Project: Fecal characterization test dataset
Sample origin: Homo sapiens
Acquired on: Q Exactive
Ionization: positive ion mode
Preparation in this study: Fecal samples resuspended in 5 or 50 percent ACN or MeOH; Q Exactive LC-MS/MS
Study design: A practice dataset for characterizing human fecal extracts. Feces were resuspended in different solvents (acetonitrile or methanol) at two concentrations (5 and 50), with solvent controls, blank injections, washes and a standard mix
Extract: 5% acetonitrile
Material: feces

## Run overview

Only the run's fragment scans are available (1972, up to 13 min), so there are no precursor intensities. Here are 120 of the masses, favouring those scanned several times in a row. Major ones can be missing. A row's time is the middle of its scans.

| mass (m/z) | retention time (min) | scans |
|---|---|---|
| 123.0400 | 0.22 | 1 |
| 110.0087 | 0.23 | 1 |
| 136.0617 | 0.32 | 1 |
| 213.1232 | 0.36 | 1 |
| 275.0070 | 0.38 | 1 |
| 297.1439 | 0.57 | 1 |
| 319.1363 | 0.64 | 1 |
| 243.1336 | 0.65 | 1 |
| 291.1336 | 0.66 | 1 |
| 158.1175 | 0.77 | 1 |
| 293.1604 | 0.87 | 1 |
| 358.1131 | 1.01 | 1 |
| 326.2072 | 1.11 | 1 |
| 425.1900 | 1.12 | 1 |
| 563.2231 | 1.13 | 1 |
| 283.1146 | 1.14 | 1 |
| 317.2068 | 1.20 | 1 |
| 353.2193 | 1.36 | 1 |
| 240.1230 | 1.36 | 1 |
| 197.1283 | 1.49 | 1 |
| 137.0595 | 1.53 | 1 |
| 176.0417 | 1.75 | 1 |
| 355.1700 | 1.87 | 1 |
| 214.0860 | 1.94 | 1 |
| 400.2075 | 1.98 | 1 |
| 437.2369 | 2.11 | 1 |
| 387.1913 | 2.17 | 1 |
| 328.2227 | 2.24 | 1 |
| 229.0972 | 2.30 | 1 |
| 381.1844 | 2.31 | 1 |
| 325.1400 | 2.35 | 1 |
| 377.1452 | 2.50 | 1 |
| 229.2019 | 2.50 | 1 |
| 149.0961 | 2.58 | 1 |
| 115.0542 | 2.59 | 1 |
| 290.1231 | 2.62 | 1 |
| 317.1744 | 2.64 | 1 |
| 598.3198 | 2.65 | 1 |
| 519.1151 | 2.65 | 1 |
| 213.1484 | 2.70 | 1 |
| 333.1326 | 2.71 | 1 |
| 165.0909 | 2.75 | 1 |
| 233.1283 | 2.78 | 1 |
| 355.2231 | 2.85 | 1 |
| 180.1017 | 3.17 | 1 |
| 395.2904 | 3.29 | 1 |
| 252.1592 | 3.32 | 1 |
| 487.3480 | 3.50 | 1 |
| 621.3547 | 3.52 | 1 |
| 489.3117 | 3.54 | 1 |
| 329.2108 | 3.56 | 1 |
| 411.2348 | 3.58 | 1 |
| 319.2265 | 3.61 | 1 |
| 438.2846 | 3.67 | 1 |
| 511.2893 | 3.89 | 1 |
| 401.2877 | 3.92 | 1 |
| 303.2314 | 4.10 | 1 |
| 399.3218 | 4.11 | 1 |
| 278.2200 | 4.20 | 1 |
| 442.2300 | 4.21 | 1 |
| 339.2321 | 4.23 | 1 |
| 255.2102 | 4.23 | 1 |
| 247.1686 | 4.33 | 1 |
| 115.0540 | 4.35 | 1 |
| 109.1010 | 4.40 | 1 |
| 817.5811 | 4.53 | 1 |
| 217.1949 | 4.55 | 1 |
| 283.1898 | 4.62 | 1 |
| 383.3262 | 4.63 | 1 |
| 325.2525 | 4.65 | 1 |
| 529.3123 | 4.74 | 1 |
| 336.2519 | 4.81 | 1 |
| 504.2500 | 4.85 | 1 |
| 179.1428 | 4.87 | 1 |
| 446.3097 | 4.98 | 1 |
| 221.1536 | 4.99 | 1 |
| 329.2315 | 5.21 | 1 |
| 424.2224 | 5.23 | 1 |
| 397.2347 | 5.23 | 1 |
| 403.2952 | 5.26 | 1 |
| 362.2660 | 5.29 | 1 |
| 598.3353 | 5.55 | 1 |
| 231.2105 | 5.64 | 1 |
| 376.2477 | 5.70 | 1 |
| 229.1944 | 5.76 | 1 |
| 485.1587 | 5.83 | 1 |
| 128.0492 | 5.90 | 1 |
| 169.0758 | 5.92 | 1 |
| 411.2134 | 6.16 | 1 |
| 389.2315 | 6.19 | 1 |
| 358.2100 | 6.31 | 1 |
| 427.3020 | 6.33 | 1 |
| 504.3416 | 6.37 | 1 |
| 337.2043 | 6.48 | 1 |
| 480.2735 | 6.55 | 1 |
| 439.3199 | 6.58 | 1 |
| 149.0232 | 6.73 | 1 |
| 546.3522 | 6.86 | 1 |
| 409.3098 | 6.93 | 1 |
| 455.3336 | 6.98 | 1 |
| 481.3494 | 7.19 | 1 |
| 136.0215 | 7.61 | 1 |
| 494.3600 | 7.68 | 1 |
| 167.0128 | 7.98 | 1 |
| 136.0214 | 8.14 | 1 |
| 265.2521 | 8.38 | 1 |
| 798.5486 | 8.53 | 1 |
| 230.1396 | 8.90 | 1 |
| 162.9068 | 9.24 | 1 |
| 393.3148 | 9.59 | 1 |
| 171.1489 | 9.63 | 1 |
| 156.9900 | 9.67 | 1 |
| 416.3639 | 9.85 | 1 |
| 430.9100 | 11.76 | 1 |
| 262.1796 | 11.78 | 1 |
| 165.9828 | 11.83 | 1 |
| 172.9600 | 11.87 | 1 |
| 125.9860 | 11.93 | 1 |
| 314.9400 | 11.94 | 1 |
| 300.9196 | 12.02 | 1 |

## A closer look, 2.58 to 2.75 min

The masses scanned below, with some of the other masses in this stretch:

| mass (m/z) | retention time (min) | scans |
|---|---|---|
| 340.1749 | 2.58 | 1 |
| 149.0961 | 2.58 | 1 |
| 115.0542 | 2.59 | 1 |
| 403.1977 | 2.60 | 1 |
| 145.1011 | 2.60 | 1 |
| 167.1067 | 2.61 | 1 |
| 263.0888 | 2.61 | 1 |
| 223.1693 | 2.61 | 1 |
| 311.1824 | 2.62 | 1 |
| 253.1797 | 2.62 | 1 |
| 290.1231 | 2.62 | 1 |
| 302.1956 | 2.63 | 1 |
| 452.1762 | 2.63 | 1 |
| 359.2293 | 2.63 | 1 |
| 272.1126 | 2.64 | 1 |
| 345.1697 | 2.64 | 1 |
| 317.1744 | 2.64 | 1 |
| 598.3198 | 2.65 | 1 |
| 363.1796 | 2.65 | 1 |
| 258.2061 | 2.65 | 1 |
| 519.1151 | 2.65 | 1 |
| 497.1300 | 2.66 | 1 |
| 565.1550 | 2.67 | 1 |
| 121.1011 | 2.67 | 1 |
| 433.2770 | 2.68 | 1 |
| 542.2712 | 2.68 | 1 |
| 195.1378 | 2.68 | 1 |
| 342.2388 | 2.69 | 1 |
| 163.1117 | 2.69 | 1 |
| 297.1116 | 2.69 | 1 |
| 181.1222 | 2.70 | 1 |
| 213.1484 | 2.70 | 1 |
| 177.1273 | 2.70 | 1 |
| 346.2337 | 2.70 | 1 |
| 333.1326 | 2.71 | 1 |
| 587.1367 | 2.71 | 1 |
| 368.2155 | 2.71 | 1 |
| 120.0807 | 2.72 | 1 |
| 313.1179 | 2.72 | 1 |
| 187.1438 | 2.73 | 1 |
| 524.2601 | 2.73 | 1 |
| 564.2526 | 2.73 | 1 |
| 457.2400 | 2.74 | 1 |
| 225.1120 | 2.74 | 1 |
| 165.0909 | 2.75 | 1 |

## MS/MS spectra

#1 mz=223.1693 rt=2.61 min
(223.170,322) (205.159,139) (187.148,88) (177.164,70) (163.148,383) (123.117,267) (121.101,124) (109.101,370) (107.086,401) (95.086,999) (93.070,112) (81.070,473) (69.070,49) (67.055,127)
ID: Composition C14H23O2+; not identified further. Confidence 1.00.
Peak assignments:
67.055 C5H7+
69.070 C5H9+
81.070 C6H9+
93.070 C7H9+
95.086 C7H11+
107.086 C8H11+
109.101 C8H13+
121.101 C9H13+
123.117 C9H15+
163.148 C12H19+ (loss of C2H4O2)
177.164 C13H21+ (loss of CH2O2)
187.148 C14H19+ (loss of 2 H2O)
205.159 C14H21O+ (loss of H2O)
223.170 C14H23O2+ (precursor)

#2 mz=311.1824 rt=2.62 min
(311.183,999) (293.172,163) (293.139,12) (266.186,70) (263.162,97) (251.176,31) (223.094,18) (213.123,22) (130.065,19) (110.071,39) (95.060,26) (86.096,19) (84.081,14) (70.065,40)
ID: Level 4: C13H22N6O3 | [M+H]+.
Peak assignments:
70.065 C4H8N+
84.081 C5H10N+
86.096 C5H12N+
95.060 C5H7N2+
110.071 C5H8N3+
130.065 C9H8N+
213.123 C10H17N2O3+ (loss of C3H6N4)
223.094 C8H11N6O2+ (loss of C5H12O)
263.162 C12H19N6O+ (loss of CH4O2)
266.186 C12H22N6O+•
293.172 C13H21N6O2+ (loss of H2O)
311.183 C13H23N6O3+ (precursor)

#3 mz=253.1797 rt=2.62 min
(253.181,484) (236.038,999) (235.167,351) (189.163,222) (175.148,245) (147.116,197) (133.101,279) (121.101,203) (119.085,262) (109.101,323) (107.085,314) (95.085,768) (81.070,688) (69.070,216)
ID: Likely formula C15H24O3 ([M+H]+, ion C15H25O3+). Confidence 0.86.
Peak assignments:
69.070 C5H9+
81.070 C6H9+
95.085 C7H11+
107.085 C8H11+
109.101 C8H13+
119.085 C9H11+
121.101 C9H13+
133.101 C10H13+
147.116 C11H15+
175.148 C13H19+ (loss of C2H6O3)
189.163 C14H21+ (loss of CH2O2 + H2O)
253.181 C15H25O3+ (precursor)

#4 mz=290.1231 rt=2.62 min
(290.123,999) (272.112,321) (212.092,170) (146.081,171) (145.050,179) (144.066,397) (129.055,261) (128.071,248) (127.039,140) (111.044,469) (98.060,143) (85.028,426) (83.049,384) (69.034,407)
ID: Composition C12H20NO7+; not identified further. Confidence 0.99.
Peak assignments:
69.034 C4H5O+
83.049 C5H7O+
85.028 C4H5O2+
98.060 C5H8NO+
111.044 C6H7O2+
127.039 C6H7O3+
128.071 C6H10NO2+
129.055 C6H9O3+
144.066 C6H10NO3+
145.050 C6H9O4+
146.081 C6H12NO3+
212.092 C10H14NO4+ (loss of C2H6O3)
272.112 C12H18NO6+ (loss of H2O)
290.123 C12H20NO7+ (precursor)

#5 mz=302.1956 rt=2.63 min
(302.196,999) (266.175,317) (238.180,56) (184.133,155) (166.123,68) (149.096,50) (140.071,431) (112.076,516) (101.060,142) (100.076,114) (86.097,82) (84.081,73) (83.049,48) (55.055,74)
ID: Likely formula C15H27NO5 ([M+H]+, ion C15H28NO5+). Confidence 0.91.
Peak assignments:
55.055 C4H7+
83.049 C5H7O+
84.081 C5H10N+
86.097 C5H12N+
100.076 C5H10NO+
101.060 C5H9O2+
112.076 C6H10NO+
140.071 C7H10NO2+
149.096 C10H13O+
166.123 C10H16NO+
184.133 C10H18NO2+
238.180 C14H24NO2+ (loss of CH2O2 + H2O)
266.175 C15H24NO3+ (loss of 2 H2O)
302.196 C15H28NO5+ (precursor)

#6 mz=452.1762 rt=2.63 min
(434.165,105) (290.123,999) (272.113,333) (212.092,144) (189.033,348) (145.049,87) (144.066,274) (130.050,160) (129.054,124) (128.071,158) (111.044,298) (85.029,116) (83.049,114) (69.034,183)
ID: Composition C18H30NO12+; not identified further. Confidence 0.99.
Peak assignments:
69.034 C4H5O+
83.049 C5H7O+
85.029 C4H5O2+
111.044 C6H7O2+
128.071 C6H10NO2+
129.054 C6H9O3+
130.050 C5H8NO3+
144.066 C6H10NO3+
145.049 C6H9O4+
212.092 C10H14NO4+
272.113 C12H18NO6+
290.123 C12H20NO7+
434.165 C18H28NO11+ (loss of H2O)

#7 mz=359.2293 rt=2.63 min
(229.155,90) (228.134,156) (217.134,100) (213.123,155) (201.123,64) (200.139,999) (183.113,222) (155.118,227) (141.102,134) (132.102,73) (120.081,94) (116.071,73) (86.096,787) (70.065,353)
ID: Tentatively Asn-Leu-Ile, CCC(C)C(NC(=O)C(CC(C)C)NC(=O)C(N)CC(N)=O)C(=O)O or a related isomer (C16H30N4O5, [M+H]+). Confidence 0.52.
Peak assignments:
70.065 C4H8N+
86.096 C5H12N+
116.071 C5H10NO2+
120.081 C8H10N+
132.102 C6H14NO2+
141.102 C7H13N2O+
155.118 C8H15N2O+
183.113 C9H15N2O2+
200.139 C9H18N3O2+
201.123 C9H17N2O3+
213.123 C10H17N2O3+
217.134 C13H17N2O+
228.134 C10H18N3O3+
229.155 C11H21N2O3+

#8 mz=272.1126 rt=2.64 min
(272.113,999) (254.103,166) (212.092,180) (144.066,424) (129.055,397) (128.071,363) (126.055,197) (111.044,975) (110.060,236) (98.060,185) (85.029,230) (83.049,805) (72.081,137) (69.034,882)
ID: Composition C12H18NO6+; not identified further. Confidence 0.98.
Peak assignments:
69.034 C4H5O+
72.081 C4H10N+
83.049 C5H7O+
85.029 C4H5O2+
98.060 C5H8NO+
110.060 C6H8NO+
111.044 C6H7O2+
126.055 C6H8NO2+
128.071 C6H10NO2+
129.055 C6H9O3+
144.066 C6H10NO3+
212.092 C10H14NO4+ (loss of C2H4O2)
254.103 C12H16NO5+ (loss of H2O)
272.113 C12H18NO6+ (precursor)

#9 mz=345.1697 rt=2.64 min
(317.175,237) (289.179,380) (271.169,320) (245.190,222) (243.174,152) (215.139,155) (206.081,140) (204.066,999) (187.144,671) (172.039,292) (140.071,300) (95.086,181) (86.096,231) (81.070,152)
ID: Neutral losses: CO to 317.175, C2H2O3 to 271.169. By mass alone: 140.071 C7H10NO2+, 95.086 C7H11+, 86.096 C5H12N+, 81.070 C6H9+. Commonly read as 86.096 (leucine or isoleucine immonium), though other structures fit.

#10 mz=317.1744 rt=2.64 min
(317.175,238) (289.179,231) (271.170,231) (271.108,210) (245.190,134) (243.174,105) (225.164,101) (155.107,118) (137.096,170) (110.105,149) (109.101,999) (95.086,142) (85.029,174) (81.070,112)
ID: Composition C19H25O4+; not identified further. Confidence 1.00.
Peak assignments:
81.070 C6H9+
85.029 C4H5O2+
95.086 C7H11+
109.101 C8H13+
137.096 C9H13O+
155.107 C9H15O2+
225.164 C17H21+ (loss of C2H4O4)
243.174 C17H23O+ (loss of C2H2O3)
245.190 C17H25O+ (loss of C2O3)
271.170 C18H23O2+ (loss of CH2O2)
289.179 C18H25O3+ (loss of CO)
317.175 C19H25O4+ (precursor)

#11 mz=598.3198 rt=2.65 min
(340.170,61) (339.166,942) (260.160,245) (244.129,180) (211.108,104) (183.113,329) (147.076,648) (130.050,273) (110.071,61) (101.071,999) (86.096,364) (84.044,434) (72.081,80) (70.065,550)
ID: Likely formula C26H43N7O9 ([M+H]+, ion C26H44N7O9+). Confidence 0.82.
Possible structures for C26H43N7O9 [M+H]+ (probability):
CC(C)CC(NC(=O)C(CCC(N)=O)NC(=O)C(NC(=O)C1CCC(=O)N1)C(C)C)C(=O)NC(CCC(N)=O)C(=O)O (in silico): 0.10
not listed: 0.90
Peak assignments:
70.065 C4H8N+
72.081 C4H10N+
84.044 C4H6NO+
86.096 C5H12N+
101.071 C4H9N2O+
110.071 C5H8N3+
130.050 C5H8NO3+
147.076 C5H11N2O3+
183.113 C9H15N2O2+
211.108 C10H15N2O3+
244.129 C10H18N3O4+
260.160 C11H22N3O4+
339.166 C15H23N4O5+

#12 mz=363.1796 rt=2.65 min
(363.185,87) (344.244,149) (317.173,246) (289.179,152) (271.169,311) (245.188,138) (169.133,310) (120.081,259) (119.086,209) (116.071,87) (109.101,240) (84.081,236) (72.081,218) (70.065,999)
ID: Neutral losses: CH2O2 to 317.173, C2H2O3 to 289.179. By mass alone: 169.133 C9H17N2O+, 120.081 C8H10N+, 119.086 C9H11+, 116.071 C5H10NO2+, 109.101 C8H13+, 84.081 C5H10N+, 72.081 C4H10N+, 70.065 C4H8N+. Commonly read as 120.081 (phenylalanine immonium), 84.081 (lysine or pipecolate immonium), 70.065 (proline immonium), though other structures fit.

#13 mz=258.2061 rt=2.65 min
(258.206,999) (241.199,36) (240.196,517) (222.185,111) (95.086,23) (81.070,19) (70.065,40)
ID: Likely formula C14H27NO3 ([M+H]+, ion C14H28NO3+). Confidence 0.95.
Possible structures for C14H27NO3 [M+H]+ (probability):
CC1NC(CCCCCCCC(=O)O)CCC1O: 0.21
not listed: 0.79
Peak assignments:
70.065 C4H8N+
95.086 C7H11+
222.185 C14H24NO+ (loss of 2 H2O)
240.196 C14H26NO2+ (loss of H2O)
258.206 C14H28NO3+ (precursor)

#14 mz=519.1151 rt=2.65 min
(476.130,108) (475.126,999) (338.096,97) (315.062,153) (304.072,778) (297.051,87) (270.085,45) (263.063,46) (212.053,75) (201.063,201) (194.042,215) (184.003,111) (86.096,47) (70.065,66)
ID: Likely formula C20H24N4O9S ([M+Na]+, ion C20H24N4NaO9S+). Confidence 0.75. Likely class: Carboxylic acids and derivatives. Another ion of the same compound would help confirm this.
Peak assignments:
70.065 C4H8N+
86.096 C5H12N+
194.042 C7H9NNaO4+
201.063 C9H10N2NaO2+
270.085 C12H13N3NaO3+
475.126 C19H24N4NaO7S+ (loss of CO2)

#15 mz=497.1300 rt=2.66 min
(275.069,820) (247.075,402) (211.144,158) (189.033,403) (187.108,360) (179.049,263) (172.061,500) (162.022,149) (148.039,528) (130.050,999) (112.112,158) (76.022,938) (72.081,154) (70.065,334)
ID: Likely formula C20H24N4O9S ([M+H]+, ion C20H25N4O9S+). Confidence 0.77. Likely class: Carboxylic acids and derivatives.
Peak assignments:
70.065 C4H8N+
72.081 C4H10N+
76.022 C2H6NS+
112.112 C7H14N+
130.050 C5H8NO3+
148.039 C8H6NO2+
162.022 C5H8NO3S+
172.061 C7H10NO4+
187.108 C8H15N2O3+
211.144 C11H19N2O2+

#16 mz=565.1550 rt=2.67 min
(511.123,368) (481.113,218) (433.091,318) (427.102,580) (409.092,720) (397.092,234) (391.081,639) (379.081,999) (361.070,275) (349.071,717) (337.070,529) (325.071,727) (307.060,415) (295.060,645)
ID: Putatively Isoschaftoside (C26H28O14, [M+H]+): O=c1cc(-c2ccc(O)cc2)oc2c(C3OC(CO)C(O)C(O)C3O)c(O)c(C3OCC(O)C(O)C3O)c(O)c12 Ambiguous: Schaftoside (O=c1cc(-c2ccc(O)cc2)oc2c(C3OCC(O)C(O)C3O)c(O)c(C3OC(CO)C(O)C(O)C3O)c(O)c12) fits too.
Peak assignments:
295.060 C17H11O5+
307.060 C18H11O5+
325.071 C18H13O6+
337.070 C19H13O6+
397.092 C21H17O8+
427.102 C22H19O9+
433.091 C24H17O8+
481.113 C25H21O10+
511.123 C26H23O11+ (loss of 3 H2O)

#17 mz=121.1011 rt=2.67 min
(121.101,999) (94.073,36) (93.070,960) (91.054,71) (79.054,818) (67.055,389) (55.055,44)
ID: Composition C9H13+; not identified further. Confidence 1.00.
Peak assignments:
55.055 C4H7+ (loss of C5H6)
67.055 C5H7+ (loss of C4H6)
79.054 C6H7+ (loss of C3H6)
91.054 C7H7+ (loss of C2H6)
93.070 C7H9+ (loss of C2H4)
121.101 C9H13+ (precursor)

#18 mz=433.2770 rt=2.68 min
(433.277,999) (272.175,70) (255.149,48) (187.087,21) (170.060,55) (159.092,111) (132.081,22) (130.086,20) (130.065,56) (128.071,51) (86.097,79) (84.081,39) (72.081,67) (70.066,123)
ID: By mass alone: 159.092 C10H11N2+, 132.081 C9H10N+, 130.086 C6H12NO2+, 130.065 C9H8N+, 128.071 C6H10NO2+, 86.097 C5H12N+, 84.081 C5H10N+, 72.081 C4H10N+, 70.066 C4H8N+. Commonly read as 159.092 (tryptophan immonium), 130.065 (indole methylene), 86.097 (leucine or isoleucine immonium), though other structures fit.

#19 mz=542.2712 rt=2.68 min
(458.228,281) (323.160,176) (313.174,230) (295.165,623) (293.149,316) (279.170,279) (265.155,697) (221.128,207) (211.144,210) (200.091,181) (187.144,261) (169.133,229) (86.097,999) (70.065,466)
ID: Likely formula C25H39N3O10 ([M+H]+, ion C25H40N3O10+). Confidence 0.93.
Possible structures for C25H39N3O10 [M+H]+ (probability):
CC(C)CC(NC(=O)C(NCC(=O)C(O)C(O)C(O)CO)C(C)O)C(=O)NC(Cc1ccccc1)C(=O)O (in silico): 0.16
CCC(C)C(NC(=O)C(NCC(=O)C(O)C(O)C(O)CO)C(C)O)C(=O)NC(Cc1ccccc1)C(=O)O (in silico): 0.03
not listed: 0.81
Peak assignments:
70.065 C4H8N+
86.097 C5H12N+
169.133 C9H17N2O+
187.144 C9H19N2O2+
200.091 C9H14NO4+
211.144 C11H19N2O2+
221.128 C12H17N2O2+
265.155 C14H21N2O3+
279.170 C15H23N2O3+
293.149 C15H21N2O4+
295.165 C15H23N2O4+
323.160 C16H23N2O5+
458.228 C24H32N3O6+

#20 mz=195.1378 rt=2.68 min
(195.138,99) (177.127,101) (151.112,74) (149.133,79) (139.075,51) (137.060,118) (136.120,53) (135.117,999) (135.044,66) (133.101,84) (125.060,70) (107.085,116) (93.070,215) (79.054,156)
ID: Composition C12H19O2+; not identified further. Confidence 1.00.
Peak assignments:
79.054 C6H7+
93.070 C7H9+
107.085 C8H11+ (loss of C4H8O2)
125.060 C7H9O2+ (loss of C5H10)
133.101 C10H13+ (loss of C2H6O2)
135.117 C10H15+ (loss of C2H4O2)
137.060 C8H9O2+ (loss of C4H10)
139.075 C8H11O2+ (loss of C4H8)
149.133 C11H17+ (loss of CH2O2)
151.112 C10H15O+ (loss of C2H4O)
177.127 C12H17O+ (loss of H2O)
195.138 C12H19O2+ (precursor)

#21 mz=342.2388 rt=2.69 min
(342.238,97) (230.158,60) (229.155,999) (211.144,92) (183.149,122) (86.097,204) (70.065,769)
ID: Level 2: diprotin A | C17H31N3O4 | [M+H]+ | CCC(C)C(N)C(=O)N1CCCC1C(=O)NC(C(=O)O)C(C)CC No standard was run, so an isomer is possible.
Peak assignments:
70.065 C4H8N+
86.097 C5H12N+
183.149 C10H19N2O+
211.144 C11H19N2O2+
229.155 C11H21N2O3+
342.238 C17H32N3O4+ (precursor)

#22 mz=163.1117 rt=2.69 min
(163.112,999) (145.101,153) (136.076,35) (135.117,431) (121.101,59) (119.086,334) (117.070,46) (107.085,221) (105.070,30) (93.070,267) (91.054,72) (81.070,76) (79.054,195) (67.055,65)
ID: Composition C11H15O+; not identified further. Confidence 1.00.
Peak assignments:
67.055 C5H7+ (loss of C6H8O)
79.054 C6H7+ (loss of C5H8O)
81.070 C6H9+ (loss of C5H6O)
91.054 C7H7+ (loss of C4H8O)
93.070 C7H9+ (loss of C4H6O)
105.070 C8H9+ (loss of C3H6O)
107.085 C8H11+ (loss of C3H4O)
117.070 C9H9+ (loss of C2H6O)
119.086 C9H11+ (loss of C2H4O)
121.101 C9H13+ (loss of C2H2O)
135.117 C10H15+ (loss of CO)
145.101 C11H13+ (loss of H2O)
163.112 C11H15O+ (precursor)

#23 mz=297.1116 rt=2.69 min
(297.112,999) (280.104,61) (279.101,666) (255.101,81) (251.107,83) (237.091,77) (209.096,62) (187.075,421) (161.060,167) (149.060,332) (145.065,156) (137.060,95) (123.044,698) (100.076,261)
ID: Likely formula C18H16O4 ([M+H]+, ion C18H17O4+). Confidence 0.88.
Possible structures (probability):
Oc1cc(O)cc(C=CC=CC=Cc2cc(O)cc(O)c2)c1 as [M+H]+: 0.30
4'-Hydroxyenterolactone, O=C1OCC(Cc2ccc(O)c(O)c2)C1Cc1cccc(O)c1 as [M+H-H2O]+: 0.04
not listed: 0.66
Peak assignments:
123.044 C7H7O2+
137.060 C8H9O2+
145.065 C10H9O+
149.060 C9H9O2+
161.060 C10H9O2+
187.075 C12H11O2+
209.096 C15H13O+ (loss of C3H4O3)
237.091 C16H13O2+ (loss of C2H4O2)
251.107 C17H15O2+ (loss of CH2O2)
255.101 C16H15O3+ (loss of C2H2O)
279.101 C18H15O3+ (loss of H2O)
297.112 C18H17O4+ (precursor)

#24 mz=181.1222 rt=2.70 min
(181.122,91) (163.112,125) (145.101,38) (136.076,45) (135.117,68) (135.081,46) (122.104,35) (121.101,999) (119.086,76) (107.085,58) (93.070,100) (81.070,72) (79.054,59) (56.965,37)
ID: Likely formula C11H16O2 ([M+H]+, ion C11H17O2+). Confidence 0.89.
Peak assignments:
79.054 C6H7+
81.070 C6H9+
93.070 C7H9+ (loss of C4H8O2)
107.085 C8H11+ (loss of C3H6O2)
119.086 C9H11+ (loss of C2H6O2)
121.101 C9H13+ (loss of C2H4O2)
135.081 C9H11O+ (loss of C2H6O)
135.117 C10H15+ (loss of CH2O2)
163.112 C11H15O+ (loss of H2O)
181.122 C11H17O2+ (precursor)

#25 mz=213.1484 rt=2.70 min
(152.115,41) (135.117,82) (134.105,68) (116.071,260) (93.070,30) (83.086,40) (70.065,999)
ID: By mass alone: 135.117 C10H15+.

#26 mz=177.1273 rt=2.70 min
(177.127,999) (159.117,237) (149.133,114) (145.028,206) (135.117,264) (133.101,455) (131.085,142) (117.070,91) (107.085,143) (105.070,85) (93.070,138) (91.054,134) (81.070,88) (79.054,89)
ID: Composition C12H17O+; not identified further. Confidence 1.00.
Peak assignments:
79.054 C6H7+ (loss of C6H10O)
81.070 C6H9+ (loss of C6H8O)
91.054 C7H7+ (loss of C5H10O)
93.070 C7H9+ (loss of C5H8O)
105.070 C8H9+ (loss of C4H8O)
107.085 C8H11+ (loss of C4H6O)
117.070 C9H9+ (loss of C3H8O)
131.085 C10H11+ (loss of C2H6O)
133.101 C10H13+ (loss of C2H4O)
135.117 C10H15+ (loss of C2H2O)
149.133 C11H17+ (loss of CO)
159.117 C12H15+ (loss of H2O)
177.127 C12H17O+ (precursor)

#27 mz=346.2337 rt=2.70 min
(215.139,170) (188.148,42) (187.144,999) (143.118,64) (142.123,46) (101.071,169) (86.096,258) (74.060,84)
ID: Likely formula C16H31N3O5 ([M+H]+, ion C16H32N3O5+). Confidence 0.98.
Possible structures for C16H31N3O5 [M+H]+ (probability):
Thr-Ile-Ile, CCC(C)C(NC(=O)C(NC(=O)C(N)C(C)O)C(C)CC)C(=O)O: 0.13
Thr-Ile-Leu, CCC(C)C(NC(=O)C(N)C(C)O)C(=O)NC(CC(C)C)C(=O)O: 0.07
Thr-Leu-Ile, CCC(C)C(NC(=O)C(CC(C)C)NC(=O)C(N)C(C)O)C(=O)O: 0.05
not listed: 0.75
Peak assignments:
74.060 C3H8NO+
86.096 C5H12N+
101.071 C4H9N2O+
142.123 C8H16NO+
143.118 C7H15N2O+
187.144 C9H19N2O2+
215.139 C10H19N2O3+

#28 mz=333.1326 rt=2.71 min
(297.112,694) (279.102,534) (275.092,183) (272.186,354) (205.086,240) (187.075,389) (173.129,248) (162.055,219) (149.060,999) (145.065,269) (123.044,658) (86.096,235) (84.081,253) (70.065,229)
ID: Neutral losses: 2 H2O to 297.112, 3 H2O to 279.102, C6H10O4 to 187.075. By mass alone: 173.129 C8H17N2O2+, 123.044 C7H7O2+, 86.096 C5H12N+, 84.081 C5H10N+, 70.065 C4H8N+. Commonly read as 86.096 (leucine or isoleucine immonium), 84.081 (lysine or pipecolate immonium), 70.065 (proline immonium), though other structures fit.

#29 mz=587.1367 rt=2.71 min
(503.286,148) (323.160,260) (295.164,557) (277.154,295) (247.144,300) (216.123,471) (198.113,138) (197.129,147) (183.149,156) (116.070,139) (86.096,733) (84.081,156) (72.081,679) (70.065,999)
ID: Elutes with scan 16, and the two masses fit one molecule, C26H28O14, as [M+H]+ there and [M+Na]+ here. From this scan alone: By mass alone: 116.070 C5H10NO2+, 86.096 C5H12N+, 84.081 C5H10N+, 72.081 C4H10N+, 70.065 C4H8N+. Commonly read as 86.096 (leucine or isoleucine immonium), 84.081 (lysine or pipecolate immonium), 70.065 (proline immonium), though other structures fit.

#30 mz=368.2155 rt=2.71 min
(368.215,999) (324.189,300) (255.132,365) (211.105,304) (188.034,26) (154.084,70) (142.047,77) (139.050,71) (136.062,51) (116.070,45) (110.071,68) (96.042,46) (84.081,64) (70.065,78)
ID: Elutes with scan 27, and the two masses fit one molecule, C16H31N3O5, as [M+H]+ there and [M+Na]+ here. The ion is then C16H31N3NaO5+.
Peak assignments:
70.065 C4H8N+
84.081 C5H10N+
96.042 C3H7NNaO+
110.071 C5H8N3+
116.070 C5H10NO2+
139.050 C6H7N2O2+
142.047 C4H9NNaO3+
154.084 C6H13NNaO2+
211.105 C8H16N2NaO3+
255.132 C10H20N2NaO4+
324.189 C14H27N3NaO4+ (loss of C2H4O)
368.215 C16H31N3NaO5+ (precursor)

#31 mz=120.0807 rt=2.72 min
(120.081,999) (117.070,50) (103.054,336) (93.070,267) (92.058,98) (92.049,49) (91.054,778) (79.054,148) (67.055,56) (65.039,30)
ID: Composition C8H10N+; not identified further. Possibly formed in the source. Confidence 1.00.
Peak assignments:
67.055 C5H7+ (loss of C3H3N)
79.054 C6H7+ (loss of C2H3N)
91.054 C7H7+ (loss of CH3N)
92.049 C6H6N+ (loss of C2H4)
93.070 C7H9+ (loss of HCN)
103.054 C8H7+ (loss of NH3)
120.081 C8H10N+ (precursor)

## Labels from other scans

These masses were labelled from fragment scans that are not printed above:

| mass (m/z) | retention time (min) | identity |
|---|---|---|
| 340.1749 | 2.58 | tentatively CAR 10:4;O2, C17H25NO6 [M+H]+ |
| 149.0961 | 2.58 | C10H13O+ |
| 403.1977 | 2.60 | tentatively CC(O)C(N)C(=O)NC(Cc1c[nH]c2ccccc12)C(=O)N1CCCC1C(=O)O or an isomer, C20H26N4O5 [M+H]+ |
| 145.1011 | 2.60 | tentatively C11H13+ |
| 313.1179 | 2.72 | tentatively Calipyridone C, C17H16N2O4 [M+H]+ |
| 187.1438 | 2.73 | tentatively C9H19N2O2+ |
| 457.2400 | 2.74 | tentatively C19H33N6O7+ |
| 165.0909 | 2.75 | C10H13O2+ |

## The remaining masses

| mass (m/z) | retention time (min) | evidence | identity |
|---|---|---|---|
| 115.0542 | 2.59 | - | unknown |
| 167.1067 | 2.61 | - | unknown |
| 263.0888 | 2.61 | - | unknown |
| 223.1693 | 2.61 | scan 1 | C14H23O2+ |
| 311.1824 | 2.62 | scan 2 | probably C13H22N6O3 [M+H]+ |
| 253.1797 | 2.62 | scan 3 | probably C15H24O3 [M+H]+ |
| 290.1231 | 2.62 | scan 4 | C12H20NO7+ |
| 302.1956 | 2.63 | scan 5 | probably C15H27NO5 [M+H]+ |
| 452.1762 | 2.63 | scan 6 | C18H30NO12+ |
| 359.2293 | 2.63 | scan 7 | tentatively Asn-Leu-Ile or an isomer, C16H30N4O5 [M+H]+ |
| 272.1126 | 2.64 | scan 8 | C12H18NO6+ |
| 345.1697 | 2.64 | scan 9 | unknown |
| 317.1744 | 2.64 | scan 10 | C19H25O4+ |
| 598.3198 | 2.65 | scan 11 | probably C26H43N7O9 [M+H]+ |
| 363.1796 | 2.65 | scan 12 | unknown |
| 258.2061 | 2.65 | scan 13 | probably C14H27NO3 [M+H]+ |
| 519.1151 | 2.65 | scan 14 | probably C20H24N4O9S [M+Na]+ |
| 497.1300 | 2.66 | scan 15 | probably C20H24N4O9S [M+H]+ |
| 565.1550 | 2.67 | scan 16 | putatively Isoschaftoside or an isomer, C26H28O14 [M+H]+ |
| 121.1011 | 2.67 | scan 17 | C9H13+ |
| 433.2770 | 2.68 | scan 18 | unknown |
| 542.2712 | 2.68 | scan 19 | probably C25H39N3O10 [M+H]+ |
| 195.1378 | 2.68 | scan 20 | C12H19O2+ |
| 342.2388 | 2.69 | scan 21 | putatively diprotin A or an isomer, C17H31N3O4 [M+H]+ |
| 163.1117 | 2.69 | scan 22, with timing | probably [M+H-H2O]+ of the molecule that gives 181.1222 (C11H16O2) |
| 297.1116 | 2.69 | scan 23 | probably C18H16O4 [M+H]+ |
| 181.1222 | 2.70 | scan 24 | probably C11H16O2 [M+H]+ |
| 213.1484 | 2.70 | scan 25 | unknown |
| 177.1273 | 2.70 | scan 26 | C12H17O+ |
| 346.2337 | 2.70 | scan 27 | probably C16H31N3O5 [M+H]+ |
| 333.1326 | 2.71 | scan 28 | unknown |
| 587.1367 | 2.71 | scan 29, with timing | probably [M+Na]+ of the molecule that gives 565.1550 (putatively Isoschaftoside or an isomer) |
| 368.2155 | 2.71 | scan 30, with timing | probably [M+Na]+ of the molecule that gives 346.2337 (C16H31N3O5) |
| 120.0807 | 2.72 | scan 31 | C8H10N+ |
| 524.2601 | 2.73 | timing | probably [M+H-H2O]+ of the molecule that gives 542.2712 (C25H39N3O10) |
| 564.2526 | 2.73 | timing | probably [M+Na]+ of the molecule that gives 542.2712 (C25H39N3O10) |
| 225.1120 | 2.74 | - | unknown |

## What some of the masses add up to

- At 2.67 min, 2 masses probably come from one molecule, putatively Isoschaftoside or an isomer (C26H28O14): 565.1550 [M+H]+ and 587.1367 [M+Na]+.
- At 2.68 min, 3 masses probably come from one molecule, C25H39N3O10: 542.2712 [M+H]+, 564.2526 [M+Na]+ and 524.2601 [M+H-H2O]+.
- At 2.70 min, 2 masses probably come from one molecule, C11H16O2: 181.1222 [M+H]+ and 163.1117 [M+H-H2O]+.
- At 2.70 min, 2 masses probably come from one molecule, C16H31N3O5: 346.2337 [M+H]+ and 368.2155 [M+Na]+.